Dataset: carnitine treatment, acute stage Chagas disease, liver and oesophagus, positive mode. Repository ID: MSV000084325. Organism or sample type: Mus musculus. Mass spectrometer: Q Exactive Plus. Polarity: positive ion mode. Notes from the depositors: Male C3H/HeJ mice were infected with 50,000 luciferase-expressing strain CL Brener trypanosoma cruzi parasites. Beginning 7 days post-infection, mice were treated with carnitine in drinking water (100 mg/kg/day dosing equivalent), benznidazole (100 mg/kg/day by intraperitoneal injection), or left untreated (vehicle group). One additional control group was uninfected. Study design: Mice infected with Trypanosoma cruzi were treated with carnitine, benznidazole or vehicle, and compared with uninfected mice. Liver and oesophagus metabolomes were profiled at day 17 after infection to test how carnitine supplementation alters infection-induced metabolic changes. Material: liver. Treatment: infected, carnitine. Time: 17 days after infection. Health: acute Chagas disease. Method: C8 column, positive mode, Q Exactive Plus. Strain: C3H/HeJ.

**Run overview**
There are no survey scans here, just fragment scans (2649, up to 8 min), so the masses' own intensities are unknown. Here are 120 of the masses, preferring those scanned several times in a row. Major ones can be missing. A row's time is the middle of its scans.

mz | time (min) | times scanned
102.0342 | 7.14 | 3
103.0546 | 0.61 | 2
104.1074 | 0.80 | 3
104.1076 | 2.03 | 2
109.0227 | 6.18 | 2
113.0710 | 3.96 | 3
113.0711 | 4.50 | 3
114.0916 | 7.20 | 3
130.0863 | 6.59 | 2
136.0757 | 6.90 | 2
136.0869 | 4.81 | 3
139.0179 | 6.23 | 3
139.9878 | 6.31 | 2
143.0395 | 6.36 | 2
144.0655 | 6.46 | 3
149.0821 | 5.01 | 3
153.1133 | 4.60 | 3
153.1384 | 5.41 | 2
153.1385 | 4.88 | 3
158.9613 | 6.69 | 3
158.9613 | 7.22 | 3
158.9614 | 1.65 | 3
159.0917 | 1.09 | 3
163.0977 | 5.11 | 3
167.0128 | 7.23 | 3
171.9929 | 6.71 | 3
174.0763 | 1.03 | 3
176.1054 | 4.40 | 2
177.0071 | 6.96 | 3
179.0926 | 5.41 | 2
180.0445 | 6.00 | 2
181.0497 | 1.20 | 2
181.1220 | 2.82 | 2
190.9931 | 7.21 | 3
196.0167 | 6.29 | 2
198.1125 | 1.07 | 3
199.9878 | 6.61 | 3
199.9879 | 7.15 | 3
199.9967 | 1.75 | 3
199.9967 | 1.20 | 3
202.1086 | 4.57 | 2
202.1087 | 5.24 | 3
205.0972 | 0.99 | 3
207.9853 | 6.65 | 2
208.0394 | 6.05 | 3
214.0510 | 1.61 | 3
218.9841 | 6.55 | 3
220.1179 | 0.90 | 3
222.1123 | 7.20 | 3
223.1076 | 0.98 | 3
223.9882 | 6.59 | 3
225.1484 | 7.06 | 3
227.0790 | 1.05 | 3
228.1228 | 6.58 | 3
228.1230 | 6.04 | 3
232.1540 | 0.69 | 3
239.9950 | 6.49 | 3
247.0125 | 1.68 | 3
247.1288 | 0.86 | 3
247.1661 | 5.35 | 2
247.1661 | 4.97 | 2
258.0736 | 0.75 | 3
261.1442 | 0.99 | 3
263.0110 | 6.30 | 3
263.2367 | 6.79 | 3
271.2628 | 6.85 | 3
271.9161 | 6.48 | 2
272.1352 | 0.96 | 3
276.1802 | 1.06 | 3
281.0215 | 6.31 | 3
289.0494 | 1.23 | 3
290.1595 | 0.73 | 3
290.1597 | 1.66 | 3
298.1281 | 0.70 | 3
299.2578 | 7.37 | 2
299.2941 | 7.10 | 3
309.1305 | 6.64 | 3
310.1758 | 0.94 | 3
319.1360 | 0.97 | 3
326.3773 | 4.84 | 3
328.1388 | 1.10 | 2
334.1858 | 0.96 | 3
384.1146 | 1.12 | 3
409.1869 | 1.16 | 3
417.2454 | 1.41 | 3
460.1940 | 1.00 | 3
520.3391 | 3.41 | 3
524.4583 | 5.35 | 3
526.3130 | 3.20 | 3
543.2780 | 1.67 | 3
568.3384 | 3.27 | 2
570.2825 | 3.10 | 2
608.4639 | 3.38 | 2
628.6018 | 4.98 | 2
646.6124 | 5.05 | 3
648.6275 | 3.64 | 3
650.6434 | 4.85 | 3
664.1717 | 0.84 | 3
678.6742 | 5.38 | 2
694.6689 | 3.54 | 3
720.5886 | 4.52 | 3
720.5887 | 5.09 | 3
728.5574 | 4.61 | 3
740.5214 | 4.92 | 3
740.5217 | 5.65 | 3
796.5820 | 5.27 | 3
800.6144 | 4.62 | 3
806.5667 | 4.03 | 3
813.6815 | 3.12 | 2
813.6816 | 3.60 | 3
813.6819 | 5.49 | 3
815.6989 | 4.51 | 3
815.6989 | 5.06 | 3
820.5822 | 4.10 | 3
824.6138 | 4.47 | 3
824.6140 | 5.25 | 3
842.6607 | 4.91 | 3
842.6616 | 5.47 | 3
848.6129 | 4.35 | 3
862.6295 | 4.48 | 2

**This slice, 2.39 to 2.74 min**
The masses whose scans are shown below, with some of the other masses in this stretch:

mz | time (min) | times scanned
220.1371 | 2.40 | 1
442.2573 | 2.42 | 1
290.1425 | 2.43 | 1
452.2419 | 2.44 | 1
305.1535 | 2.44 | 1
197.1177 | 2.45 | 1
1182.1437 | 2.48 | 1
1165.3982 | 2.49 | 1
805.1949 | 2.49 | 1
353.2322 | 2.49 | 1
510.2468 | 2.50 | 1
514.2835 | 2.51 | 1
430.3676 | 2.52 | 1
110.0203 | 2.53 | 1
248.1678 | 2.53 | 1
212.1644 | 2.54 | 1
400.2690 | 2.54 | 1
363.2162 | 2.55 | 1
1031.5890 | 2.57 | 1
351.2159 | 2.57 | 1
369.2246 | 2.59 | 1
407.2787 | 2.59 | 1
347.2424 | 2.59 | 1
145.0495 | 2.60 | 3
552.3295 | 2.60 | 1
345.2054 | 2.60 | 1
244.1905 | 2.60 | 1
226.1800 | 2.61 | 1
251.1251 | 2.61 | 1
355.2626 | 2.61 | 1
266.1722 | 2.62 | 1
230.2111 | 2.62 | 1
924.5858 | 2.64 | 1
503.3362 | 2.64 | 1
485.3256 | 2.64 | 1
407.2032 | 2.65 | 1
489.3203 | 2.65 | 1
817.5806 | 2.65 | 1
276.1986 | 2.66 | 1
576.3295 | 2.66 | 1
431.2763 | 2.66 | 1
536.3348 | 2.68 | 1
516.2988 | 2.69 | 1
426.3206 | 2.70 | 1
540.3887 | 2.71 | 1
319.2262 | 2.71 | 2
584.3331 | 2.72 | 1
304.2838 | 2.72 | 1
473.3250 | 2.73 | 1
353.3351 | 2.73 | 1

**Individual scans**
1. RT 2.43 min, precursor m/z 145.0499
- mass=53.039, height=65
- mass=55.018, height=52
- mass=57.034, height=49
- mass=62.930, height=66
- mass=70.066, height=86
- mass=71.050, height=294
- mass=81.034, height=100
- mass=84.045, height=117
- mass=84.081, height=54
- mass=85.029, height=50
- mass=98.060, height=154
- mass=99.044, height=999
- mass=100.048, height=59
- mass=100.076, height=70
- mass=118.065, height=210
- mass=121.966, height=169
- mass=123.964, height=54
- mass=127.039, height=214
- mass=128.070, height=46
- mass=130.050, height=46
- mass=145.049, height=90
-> Composition C6H9O4+; not identified further.
Fragment ions: 145.049 precursor; 127.039 C6H7O3+ (H2O lost); 99.044 C5H7O2+ (CH2O2 lost); 85.029 C4H5O2+ (C2H4O2 lost); 81.034 C5H5O+ (CH2O2 + H2O lost); 71.050 C4H7O+ (C2H2O3 lost); 57.034 C3H5O+ (C3H4O3 lost); 55.018 C3H3O+ (C3H6O3 lost); 53.039 C4H5+ (C2H4O4 lost)

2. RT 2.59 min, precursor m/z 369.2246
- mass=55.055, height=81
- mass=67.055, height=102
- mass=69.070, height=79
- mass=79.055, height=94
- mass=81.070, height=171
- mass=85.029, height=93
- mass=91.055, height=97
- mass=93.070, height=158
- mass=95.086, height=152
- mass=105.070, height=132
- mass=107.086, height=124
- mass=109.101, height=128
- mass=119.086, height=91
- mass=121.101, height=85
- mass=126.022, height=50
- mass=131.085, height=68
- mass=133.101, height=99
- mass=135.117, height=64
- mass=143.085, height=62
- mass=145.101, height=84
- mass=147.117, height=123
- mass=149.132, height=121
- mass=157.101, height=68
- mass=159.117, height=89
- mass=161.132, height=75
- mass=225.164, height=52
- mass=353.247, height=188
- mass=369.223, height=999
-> Fragments with one fitting formula: 161.132 C12H17+, 159.117 C12H15+, 157.101 C12H13+, 149.132 C11H17+, 147.117 C11H15+, 145.101 C11H13+, 143.085 C11H11+, 135.117 C10H15+, 133.101 C10H13+, 131.085 C10H11+, 121.101 C9H13+, 119.086 C9H11+, 109.101 C8H13+, 107.086 C8H11+, 105.070 C8H9+, 95.086 C7H11+, 93.070 C7H9+, 91.055 C7H7+, 85.029 C4H5O2+, 81.070 C6H9+, 79.055 C6H7+, 69.070 C5H9+, 67.055 C5H7+, 55.055 C4H7+. No confident formula. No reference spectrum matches.

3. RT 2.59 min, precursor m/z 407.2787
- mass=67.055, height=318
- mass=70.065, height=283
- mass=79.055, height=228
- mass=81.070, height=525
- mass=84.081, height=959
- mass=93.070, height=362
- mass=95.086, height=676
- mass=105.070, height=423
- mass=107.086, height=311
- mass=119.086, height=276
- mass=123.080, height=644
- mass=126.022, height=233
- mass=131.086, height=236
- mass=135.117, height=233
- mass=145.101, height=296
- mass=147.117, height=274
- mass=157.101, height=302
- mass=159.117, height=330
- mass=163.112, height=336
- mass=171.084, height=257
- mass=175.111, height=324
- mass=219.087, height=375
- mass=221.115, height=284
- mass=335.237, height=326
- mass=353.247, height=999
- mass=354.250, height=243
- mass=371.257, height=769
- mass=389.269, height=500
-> Mass differences fit H2O to 389.269, 2 H2O to 371.257, 3 H2O to 353.247. Fragments with one fitting formula: 159.117 C12H15+, 157.101 C12H13+, 147.117 C11H15+, 145.101 C11H13+, 135.117 C10H15+, 131.086 C10H11+, 119.086 C9H11+, 107.086 C8H11+, 105.070 C8H9+, 95.086 C7H11+, 93.070 C7H9+, 84.081 C5H10N+, 81.070 C6H9+, 79.055 C6H7+, 70.065 C4H8N+, 67.055 C5H7+. No confident formula. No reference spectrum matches.

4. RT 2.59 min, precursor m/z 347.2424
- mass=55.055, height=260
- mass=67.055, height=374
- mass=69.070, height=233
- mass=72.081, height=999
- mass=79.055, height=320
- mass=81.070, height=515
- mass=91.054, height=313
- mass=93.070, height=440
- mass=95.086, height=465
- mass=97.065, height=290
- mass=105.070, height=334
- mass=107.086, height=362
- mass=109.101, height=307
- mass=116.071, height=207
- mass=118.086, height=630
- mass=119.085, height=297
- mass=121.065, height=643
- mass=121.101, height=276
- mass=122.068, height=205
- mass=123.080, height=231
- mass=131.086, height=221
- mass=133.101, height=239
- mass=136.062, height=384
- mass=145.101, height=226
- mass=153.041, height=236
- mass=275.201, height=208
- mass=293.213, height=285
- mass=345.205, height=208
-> Mass differences fit 3 H2O to 293.213. Fragments with one fitting formula: 145.101 C11H13+, 133.101 C10H13+, 131.086 C10H11+, 121.101 C9H13+, 119.085 C9H11+, 118.086 C5H12NO2+, 116.071 C5H10NO2+, 109.101 C8H13+, 107.086 C8H11+, 105.070 C8H9+, 97.065 C6H9O+, 95.086 C7H11+, 93.070 C7H9+, 91.054 C7H7+, 81.070 C6H9+, 79.055 C6H7+, 72.081 C4H10N+, 69.070 C5H9+, 67.055 C5H7+, 55.055 C4H7+. No confident formula. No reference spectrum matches.

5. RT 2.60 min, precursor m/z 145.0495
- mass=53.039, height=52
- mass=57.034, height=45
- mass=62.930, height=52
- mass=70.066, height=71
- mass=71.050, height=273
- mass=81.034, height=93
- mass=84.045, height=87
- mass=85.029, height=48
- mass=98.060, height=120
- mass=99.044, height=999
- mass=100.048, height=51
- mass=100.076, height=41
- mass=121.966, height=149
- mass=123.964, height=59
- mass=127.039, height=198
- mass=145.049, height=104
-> Composition C6H9O4+; not identified further.
Fragment ions: 145.049 precursor; 127.039 C6H7O3+ (H2O lost); 99.044 C5H7O2+ (CH2O2 lost); 85.029 C4H5O2+ (C2H4O2 lost); 81.034 C5H5O+ (CH2O2 + H2O lost); 71.050 C4H7O+ (C2H2O3 lost); 57.034 C3H5O+ (C3H4O3 lost); 53.039 C4H5+ (C2H4O4 lost)

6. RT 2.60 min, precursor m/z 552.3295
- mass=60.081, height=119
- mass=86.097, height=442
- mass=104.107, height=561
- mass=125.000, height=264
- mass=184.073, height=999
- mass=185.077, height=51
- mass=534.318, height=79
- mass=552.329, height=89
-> A weak lead: LPC 18:2;O2, C26H50NO9P, [M+H]+.
Fragment ions: 552.329 precursor; 534.318 C26H49NO8P+ (H2O lost); 184.073 C5H15NO4P+; 125.000 C2H6O4P+; 104.107 C5H14NO+; 86.097 C5H12N+; 60.081 C3H10N+

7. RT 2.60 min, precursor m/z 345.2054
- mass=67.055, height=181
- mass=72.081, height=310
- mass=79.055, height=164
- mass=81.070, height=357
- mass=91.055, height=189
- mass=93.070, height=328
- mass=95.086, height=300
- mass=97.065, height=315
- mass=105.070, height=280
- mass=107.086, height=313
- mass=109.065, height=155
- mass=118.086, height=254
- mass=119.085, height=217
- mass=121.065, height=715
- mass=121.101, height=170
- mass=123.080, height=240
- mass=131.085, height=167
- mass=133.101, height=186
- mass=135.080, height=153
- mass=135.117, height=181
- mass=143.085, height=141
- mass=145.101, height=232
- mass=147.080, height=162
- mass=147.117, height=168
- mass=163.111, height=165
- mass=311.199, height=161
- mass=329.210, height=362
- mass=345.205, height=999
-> Fragments with one fitting formula: 147.117 C11H15+, 145.101 C11H13+, 143.085 C11H11+, 135.117 C10H15+, 133.101 C10H13+, 131.085 C10H11+, 121.101 C9H13+, 119.085 C9H11+, 118.086 C5H12NO2+, 107.086 C8H11+, 105.070 C8H9+, 97.065 C6H9O+, 95.086 C7H11+, 93.070 C7H9+, 91.055 C7H7+, 81.070 C6H9+, 79.055 C6H7+, 72.081 C4H10N+, 67.055 C5H7+. No confident formula. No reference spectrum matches.

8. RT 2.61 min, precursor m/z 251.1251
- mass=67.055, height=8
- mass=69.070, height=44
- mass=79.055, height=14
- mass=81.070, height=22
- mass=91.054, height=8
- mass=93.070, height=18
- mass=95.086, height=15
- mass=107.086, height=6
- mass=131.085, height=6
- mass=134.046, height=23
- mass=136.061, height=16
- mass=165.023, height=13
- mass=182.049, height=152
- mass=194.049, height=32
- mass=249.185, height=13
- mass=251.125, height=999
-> Composition C12H20NaO4+; not identified further. This ion alone may not settle the call.

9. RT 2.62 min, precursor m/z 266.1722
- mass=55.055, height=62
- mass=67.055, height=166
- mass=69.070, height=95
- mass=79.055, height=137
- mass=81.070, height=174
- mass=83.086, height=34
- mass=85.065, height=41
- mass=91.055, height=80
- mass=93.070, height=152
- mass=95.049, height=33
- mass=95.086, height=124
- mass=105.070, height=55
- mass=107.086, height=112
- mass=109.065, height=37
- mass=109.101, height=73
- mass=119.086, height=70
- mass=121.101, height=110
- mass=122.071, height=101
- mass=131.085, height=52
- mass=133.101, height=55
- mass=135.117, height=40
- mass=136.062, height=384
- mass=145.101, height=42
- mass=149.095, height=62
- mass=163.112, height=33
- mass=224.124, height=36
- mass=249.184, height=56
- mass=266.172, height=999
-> Composition C13H25NNaO3+; not identified further. This ion alone may not settle the call.
Fragment ions: 266.172 precursor; 163.112 C11H15O+; 149.095 C10H13O+; 145.101 C11H13+; 135.117 C10H15+; 133.101 C10H13+; 131.085 C10H11+; 121.101 C9H13+; 119.086 C9H11+; 109.101 C8H13+ (C5H12NNaO3 lost); 109.065 C7H9O+; 107.086 C8H11+; 105.070 C8H9+; 95.086 C7H11+ (C6H14NNaO3 lost); 95.049 C6H7O+; 93.070 C7H9+; 91.055 C7H7+; 85.065 C5H9O+ (C8H16NNaO2 lost); 83.086 C6H11+ (C7H14NNaO3 lost); 81.070 C6H9+ (C7H16NNaO3 lost); 79.055 C6H7+; 69.070 C5H9+ (C8H16NNaO3 lost); 67.055 C5H7+ (C8H18NNaO3 lost); 55.055 C4H7+

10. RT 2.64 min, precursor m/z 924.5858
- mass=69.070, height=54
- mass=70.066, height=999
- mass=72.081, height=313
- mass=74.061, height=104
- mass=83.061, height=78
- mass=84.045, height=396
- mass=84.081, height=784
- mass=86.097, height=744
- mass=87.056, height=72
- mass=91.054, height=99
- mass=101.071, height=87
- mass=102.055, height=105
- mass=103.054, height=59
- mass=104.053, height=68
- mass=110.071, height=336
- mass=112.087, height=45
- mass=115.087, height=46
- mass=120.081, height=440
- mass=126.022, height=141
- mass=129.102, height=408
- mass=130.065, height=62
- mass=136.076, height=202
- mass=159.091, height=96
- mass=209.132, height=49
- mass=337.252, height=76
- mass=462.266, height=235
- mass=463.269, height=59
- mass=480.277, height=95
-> Fragments with one fitting formula: 159.091 C10H11N2+, 130.065 C9H8N+, 120.081 C8H10N+, 103.054 C8H7+, 102.055 C4H8NO2+, 101.071 C4H9N2O+, 91.054 C7H7+, 87.056 C3H7N2O+, 86.097 C5H12N+, 84.081 C5H10N+, 84.045 C4H6NO+, 83.061 C4H7N2+, 74.061 C3H8NO+, 72.081 C4H10N+, 70.066 C4H8N+, 69.070 C5H9+. No confident formula. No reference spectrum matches.

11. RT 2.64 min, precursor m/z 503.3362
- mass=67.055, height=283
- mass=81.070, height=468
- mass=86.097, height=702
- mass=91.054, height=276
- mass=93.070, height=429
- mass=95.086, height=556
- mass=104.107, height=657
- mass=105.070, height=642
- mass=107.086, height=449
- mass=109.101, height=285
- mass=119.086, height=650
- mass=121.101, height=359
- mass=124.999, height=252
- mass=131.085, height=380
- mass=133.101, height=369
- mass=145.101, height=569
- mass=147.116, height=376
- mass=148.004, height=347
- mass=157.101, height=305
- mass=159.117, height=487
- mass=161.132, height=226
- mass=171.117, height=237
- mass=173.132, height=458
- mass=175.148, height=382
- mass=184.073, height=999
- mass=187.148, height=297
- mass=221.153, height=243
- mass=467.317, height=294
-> Mass differences fit 2 H2O to 467.317. Fragments with one fitting formula: 173.132 C13H17+, 171.117 C13H15+, 161.132 C12H17+, 159.117 C12H15+, 157.101 C12H13+, 147.116 C11H15+, 145.101 C11H13+, 133.101 C10H13+, 131.085 C10H11+, 121.101 C9H13+, 119.086 C9H11+, 109.101 C8H13+, 107.086 C8H11+, 105.070 C8H9+, 104.107 C5H14NO+, 95.086 C7H11+, 93.070 C7H9+, 91.054 C7H7+, 86.097 C5H12N+, 81.070 C6H9+, 67.055 C5H7+. No confident formula. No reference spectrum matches.

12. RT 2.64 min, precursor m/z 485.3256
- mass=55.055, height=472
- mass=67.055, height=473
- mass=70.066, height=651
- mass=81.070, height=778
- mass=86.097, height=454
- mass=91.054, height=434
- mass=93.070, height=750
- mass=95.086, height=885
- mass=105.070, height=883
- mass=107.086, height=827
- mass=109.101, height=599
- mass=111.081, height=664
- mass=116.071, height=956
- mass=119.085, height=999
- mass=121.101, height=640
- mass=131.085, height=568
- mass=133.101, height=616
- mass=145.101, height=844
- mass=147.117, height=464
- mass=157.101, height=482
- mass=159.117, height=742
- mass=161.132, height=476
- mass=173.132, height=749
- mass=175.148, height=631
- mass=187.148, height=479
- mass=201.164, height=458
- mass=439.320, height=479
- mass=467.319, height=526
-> Mass differences fit H2O to 467.319, CH2O2 to 439.320. Fragments with one fitting formula: 173.132 C13H17+, 161.132 C12H17+, 159.117 C12H15+, 157.101 C12H13+, 147.117 C11H15+, 145.101 C11H13+, 133.101 C10H13+, 131.085 C10H11+, 121.101 C9H13+, 119.085 C9H11+, 116.071 C5H10NO2+, 109.101 C8H13+, 107.086 C8H11+, 105.070 C8H9+, 95.086 C7H11+, 93.070 C7H9+, 91.054 C7H7+, 86.097 C5H12N+, 81.070 C6H9+, 70.066 C4H8N+, 67.055 C5H7+, 55.055 C4H7+. No confident formula. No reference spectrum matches.

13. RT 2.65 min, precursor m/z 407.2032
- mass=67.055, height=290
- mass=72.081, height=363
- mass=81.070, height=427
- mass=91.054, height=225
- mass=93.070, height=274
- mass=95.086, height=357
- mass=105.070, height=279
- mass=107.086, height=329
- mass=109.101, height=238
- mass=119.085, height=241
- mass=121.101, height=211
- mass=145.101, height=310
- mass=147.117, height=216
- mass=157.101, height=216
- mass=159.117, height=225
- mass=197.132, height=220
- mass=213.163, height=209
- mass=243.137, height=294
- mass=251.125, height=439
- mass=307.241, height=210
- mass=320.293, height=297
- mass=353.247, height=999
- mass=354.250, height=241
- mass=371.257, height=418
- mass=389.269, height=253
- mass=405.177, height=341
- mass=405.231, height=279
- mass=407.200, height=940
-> Fragments with one fitting formula: 159.117 C12H15+, 157.101 C12H13+, 147.117 C11H15+, 145.101 C11H13+, 121.101 C9H13+, 119.085 C9H11+, 109.101 C8H13+, 107.086 C8H11+, 105.070 C8H9+, 95.086 C7H11+, 93.070 C7H9+, 91.054 C7H7+, 81.070 C6H9+, 72.081 C4H10N+, 67.055 C5H7+. No confident formula. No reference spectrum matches.

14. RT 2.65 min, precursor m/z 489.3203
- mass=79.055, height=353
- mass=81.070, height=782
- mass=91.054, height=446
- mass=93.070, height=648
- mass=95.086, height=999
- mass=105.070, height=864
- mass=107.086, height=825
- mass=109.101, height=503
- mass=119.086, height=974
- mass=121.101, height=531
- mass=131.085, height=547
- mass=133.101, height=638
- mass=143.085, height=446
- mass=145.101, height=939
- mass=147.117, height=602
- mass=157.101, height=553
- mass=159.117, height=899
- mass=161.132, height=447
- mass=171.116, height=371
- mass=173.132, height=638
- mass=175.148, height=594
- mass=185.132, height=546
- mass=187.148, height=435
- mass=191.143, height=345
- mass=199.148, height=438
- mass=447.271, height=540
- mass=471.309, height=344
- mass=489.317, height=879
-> Mass differences fit H2O to 471.309. Fragments with one fitting formula: 173.132 C13H17+, 171.116 C13H15+, 161.132 C12H17+, 159.117 C12H15+, 157.101 C12H13+, 147.117 C11H15+, 145.101 C11H13+, 143.085 C11H11+, 133.101 C10H13+, 131.085 C10H11+, 121.101 C9H13+, 119.086 C9H11+, 109.101 C8H13+, 107.086 C8H11+, 105.070 C8H9+, 95.086 C7H11+, 93.070 C7H9+, 91.054 C7H7+, 81.070 C6H9+, 79.055 C6H7+. No confident formula. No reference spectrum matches.

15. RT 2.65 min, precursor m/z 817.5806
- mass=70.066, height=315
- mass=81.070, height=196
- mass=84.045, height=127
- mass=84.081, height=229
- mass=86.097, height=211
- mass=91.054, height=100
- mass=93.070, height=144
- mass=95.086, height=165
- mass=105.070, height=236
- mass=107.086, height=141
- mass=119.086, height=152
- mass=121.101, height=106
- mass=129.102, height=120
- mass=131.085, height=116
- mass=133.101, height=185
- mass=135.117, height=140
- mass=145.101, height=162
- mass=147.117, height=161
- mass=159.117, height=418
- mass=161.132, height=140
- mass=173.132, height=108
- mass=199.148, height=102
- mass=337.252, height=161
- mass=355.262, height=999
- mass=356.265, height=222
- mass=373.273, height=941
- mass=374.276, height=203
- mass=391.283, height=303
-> Fragments with one fitting formula: 173.132 C13H17+, 161.132 C12H17+, 159.117 C12H15+, 147.117 C11H15+, 145.101 C11H13+, 135.117 C10H15+, 133.101 C10H13+, 131.085 C10H11+, 121.101 C9H13+, 119.086 C9H11+, 107.086 C8H11+, 105.070 C8H9+, 95.086 C7H11+, 93.070 C7H9+, 91.054 C7H7+, 86.097 C5H12N+, 84.081 C5H10N+, 84.045 C4H6NO+, 81.070 C6H9+, 70.066 C4H8N+. No confident formula. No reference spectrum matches.

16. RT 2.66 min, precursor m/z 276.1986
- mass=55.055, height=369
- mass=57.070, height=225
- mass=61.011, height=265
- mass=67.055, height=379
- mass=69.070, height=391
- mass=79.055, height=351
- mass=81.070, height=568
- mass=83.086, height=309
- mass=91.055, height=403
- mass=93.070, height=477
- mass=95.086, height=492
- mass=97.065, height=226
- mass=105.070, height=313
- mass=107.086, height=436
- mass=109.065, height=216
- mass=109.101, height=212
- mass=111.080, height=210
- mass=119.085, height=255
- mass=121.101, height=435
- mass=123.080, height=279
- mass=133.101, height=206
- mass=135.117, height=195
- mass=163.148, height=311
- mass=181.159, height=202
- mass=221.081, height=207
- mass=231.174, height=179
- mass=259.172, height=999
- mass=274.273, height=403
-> Mass differences fit NH3 to 259.172. Candidate ion formulas, none certain: C14H30NO2S+, score 0.81. Top candidate: [M+H]+ of C14H29NO2S. If C14H30NO2S+: assigned product ions: 259.172 C14H27O2S+, 181.159 C12H21O+, 163.148 C12H19+, 135.117 C10H15+, 133.101 C10H13+, 123.080 C8H11O+, 121.101 C9H13+, 119.085 C9H11+, 111.080 C7H11O+, 109.101 C8H13+, 109.065 C7H9O+, 107.086 C8H11+, 105.070 C8H9+, 97.065 C6H9O+, 95.086 C7H11+, 93.070 C7H9+, 91.055 C7H7+, 83.086 C6H11+, 81.070 C6H9+, 79.055 C6H7+, 69.070 C5H9+, 67.055 C5H7+, 61.011 C2H5S+, 57.070 C4H9+, 55.055 C4H7+. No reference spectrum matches.

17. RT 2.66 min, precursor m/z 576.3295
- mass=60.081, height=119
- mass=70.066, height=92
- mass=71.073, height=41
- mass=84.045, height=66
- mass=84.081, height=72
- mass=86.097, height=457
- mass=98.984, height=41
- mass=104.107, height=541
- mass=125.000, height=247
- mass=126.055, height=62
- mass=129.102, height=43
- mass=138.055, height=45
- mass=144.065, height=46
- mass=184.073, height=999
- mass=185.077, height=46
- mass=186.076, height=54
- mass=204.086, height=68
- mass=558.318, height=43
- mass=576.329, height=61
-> Ion C28H51NO9P+, likely [M+H]+ of C28H50NO9P; structure open. Class: Glycerophospholipids.
Fragment ions: 576.329 precursor; 558.318 C28H49NO8P+ (H2O lost); 204.086 C8H14NO5+; 184.073 C5H15NO4P+; 144.065 C6H10NO3+; 138.055 C7H8NO2+; 126.055 C6H8NO2+; 125.000 C2H6O4P+; 104.107 C5H14NO+; 98.984 H4O4P+; 86.097 C5H12N+; 84.081 C5H10N+; 84.045 C4H6NO+; 70.066 C4H8N+; 60.081 C3H10N+

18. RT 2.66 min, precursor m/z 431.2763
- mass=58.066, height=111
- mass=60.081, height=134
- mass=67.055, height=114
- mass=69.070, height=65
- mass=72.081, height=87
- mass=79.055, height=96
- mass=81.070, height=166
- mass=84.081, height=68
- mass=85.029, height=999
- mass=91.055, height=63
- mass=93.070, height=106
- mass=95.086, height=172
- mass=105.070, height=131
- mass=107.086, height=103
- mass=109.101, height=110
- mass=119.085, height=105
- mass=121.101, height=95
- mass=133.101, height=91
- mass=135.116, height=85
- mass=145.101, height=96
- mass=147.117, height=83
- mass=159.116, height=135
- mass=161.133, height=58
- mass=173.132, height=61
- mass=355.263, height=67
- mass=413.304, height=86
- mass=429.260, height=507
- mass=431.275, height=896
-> Ion C24H40NaO5+, likely [M+Na]+ of C24H40O5; structure open. Class: Steroids and steroid derivatives. A better scan would help confirm this.
Fragment ions: 431.275 precursor; 161.133 C12H17+; 159.116 C12H15+; 147.117 C11H15+; 145.101 C11H13+; 135.116 C10H15+; 133.101 C10H13+; 121.101 C9H13+; 119.085 C9H11+; 109.101 C8H13+; 107.086 C8H11+; 105.070 C8H9+; 95.086 C7H11+; 93.070 C7H9+; 91.055 C7H7+; 85.029 C4H5O2+; 81.070 C6H9+; 79.055 C6H7+; 69.070 C5H9+; 67.055 C5H7+

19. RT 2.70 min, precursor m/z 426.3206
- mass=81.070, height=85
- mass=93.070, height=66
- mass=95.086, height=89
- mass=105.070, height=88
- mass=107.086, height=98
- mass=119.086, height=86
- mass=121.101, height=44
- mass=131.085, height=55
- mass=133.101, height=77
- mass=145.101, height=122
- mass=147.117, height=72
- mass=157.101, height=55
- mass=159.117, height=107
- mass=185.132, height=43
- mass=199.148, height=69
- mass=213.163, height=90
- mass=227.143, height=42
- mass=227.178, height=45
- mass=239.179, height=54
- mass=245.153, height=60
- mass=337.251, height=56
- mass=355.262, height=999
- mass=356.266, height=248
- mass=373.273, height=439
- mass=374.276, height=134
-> Elutes with scan 18, and together they fit one molecule, C24H40O5, as [M+Na]+ there and [M+NH4]+ here. C24H40O5, seen as [M+NH4]+. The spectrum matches cholic acid, CC(CCC(=O)O)C1CCC2C3C(O)CC4CC(O)CCC4(C)C3CC(O)C12C (MSI level 2).
Fragment ions: 373.273 C24H37O3+ (2 H2O + NH3 lost); 355.262 C24H35O2+; 337.251 C24H33O+; 227.143 C16H19O+; 213.163 C16H21+; 199.148 C15H19+; 185.132 C14H17+; 159.117 C12H15+; 157.101 C12H13+; 147.117 C11H15+; 145.101 C11H13+; 133.101 C10H13+; 131.085 C10H11+; 121.101 C9H13+; 119.086 C9H11+; 107.086 C8H11+; 105.070 C8H9+; 95.086 C7H11+; 93.070 C7H9+; 81.070 C6H9+

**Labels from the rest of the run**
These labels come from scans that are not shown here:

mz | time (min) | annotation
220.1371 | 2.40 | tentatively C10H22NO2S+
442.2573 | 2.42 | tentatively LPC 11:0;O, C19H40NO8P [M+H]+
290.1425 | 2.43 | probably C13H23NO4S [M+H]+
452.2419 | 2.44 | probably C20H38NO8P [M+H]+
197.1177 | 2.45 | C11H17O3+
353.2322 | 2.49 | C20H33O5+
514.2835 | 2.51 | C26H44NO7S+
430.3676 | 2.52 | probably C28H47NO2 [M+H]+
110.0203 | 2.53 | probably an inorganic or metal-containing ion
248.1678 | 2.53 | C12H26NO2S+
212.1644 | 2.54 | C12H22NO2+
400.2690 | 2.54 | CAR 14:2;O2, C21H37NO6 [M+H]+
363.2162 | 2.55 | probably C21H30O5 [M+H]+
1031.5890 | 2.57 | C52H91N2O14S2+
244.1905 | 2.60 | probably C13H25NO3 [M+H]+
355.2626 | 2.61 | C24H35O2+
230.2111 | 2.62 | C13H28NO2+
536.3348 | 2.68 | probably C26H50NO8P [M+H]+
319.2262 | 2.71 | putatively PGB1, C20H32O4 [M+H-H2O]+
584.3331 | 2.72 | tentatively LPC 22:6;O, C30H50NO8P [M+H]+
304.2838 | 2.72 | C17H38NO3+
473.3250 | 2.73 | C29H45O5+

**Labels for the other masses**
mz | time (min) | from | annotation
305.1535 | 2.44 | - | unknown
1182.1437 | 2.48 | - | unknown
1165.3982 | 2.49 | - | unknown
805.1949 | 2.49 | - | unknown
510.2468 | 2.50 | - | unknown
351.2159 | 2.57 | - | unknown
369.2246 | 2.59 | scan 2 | unknown
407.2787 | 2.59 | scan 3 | unknown
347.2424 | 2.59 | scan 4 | unknown
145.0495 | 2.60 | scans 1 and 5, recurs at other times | C6H9O4+ (perhaps background, or a peak's tail)
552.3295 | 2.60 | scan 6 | tentatively LPC 18:2;O2, C26H50NO9P [M+H]+
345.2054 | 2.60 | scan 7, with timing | probably [M+H-H2O]+ of the molecule that gives 363.2162 (C21H30O5)
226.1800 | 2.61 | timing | probably [M+H-H2O]+ of the molecule that gives 244.1905 (C13H25NO3)
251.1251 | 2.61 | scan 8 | probably C12H20NaO4+
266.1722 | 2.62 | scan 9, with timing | probably [M+Na]+ of the molecule that gives 244.1905 (C13H25NO3)
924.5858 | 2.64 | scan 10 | unknown
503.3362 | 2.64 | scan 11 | unknown
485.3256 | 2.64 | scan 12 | unknown
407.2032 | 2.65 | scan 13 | unknown
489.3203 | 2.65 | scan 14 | unknown
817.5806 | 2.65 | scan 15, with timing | probably [2M+H]+ of the molecule that gives 426.3206 (putatively cholic acid)
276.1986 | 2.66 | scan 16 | unknown
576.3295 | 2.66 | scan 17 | probably C28H50NO9P [M+H]+
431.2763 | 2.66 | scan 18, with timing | probably [M+Na]+ of the molecule that gives 426.3206 (putatively cholic acid)
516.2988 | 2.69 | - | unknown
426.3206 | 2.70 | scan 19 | putatively cholic acid, C24H40O5 [M+NH4]+
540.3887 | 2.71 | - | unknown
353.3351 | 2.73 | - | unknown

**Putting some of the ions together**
- At 2.55 min, 2 masses probably come from one molecule, C21H30O5: 363.2162 [M+H]+ and 345.2054 [M+H-H2O]+.
- At 2.60 min, 3 masses probably come from one molecule, C13H25NO3: 244.1905 [M+H]+, 266.1722 [M+Na]+ and 226.1800 [M+H-H2O]+.
- At 2.70 min, 3 masses probably come from one molecule, putatively cholic acid (C24H40O5): 426.3206 [M+NH4]+, 431.2763 [M+Na]+ and 817.5806 [2M+H]+.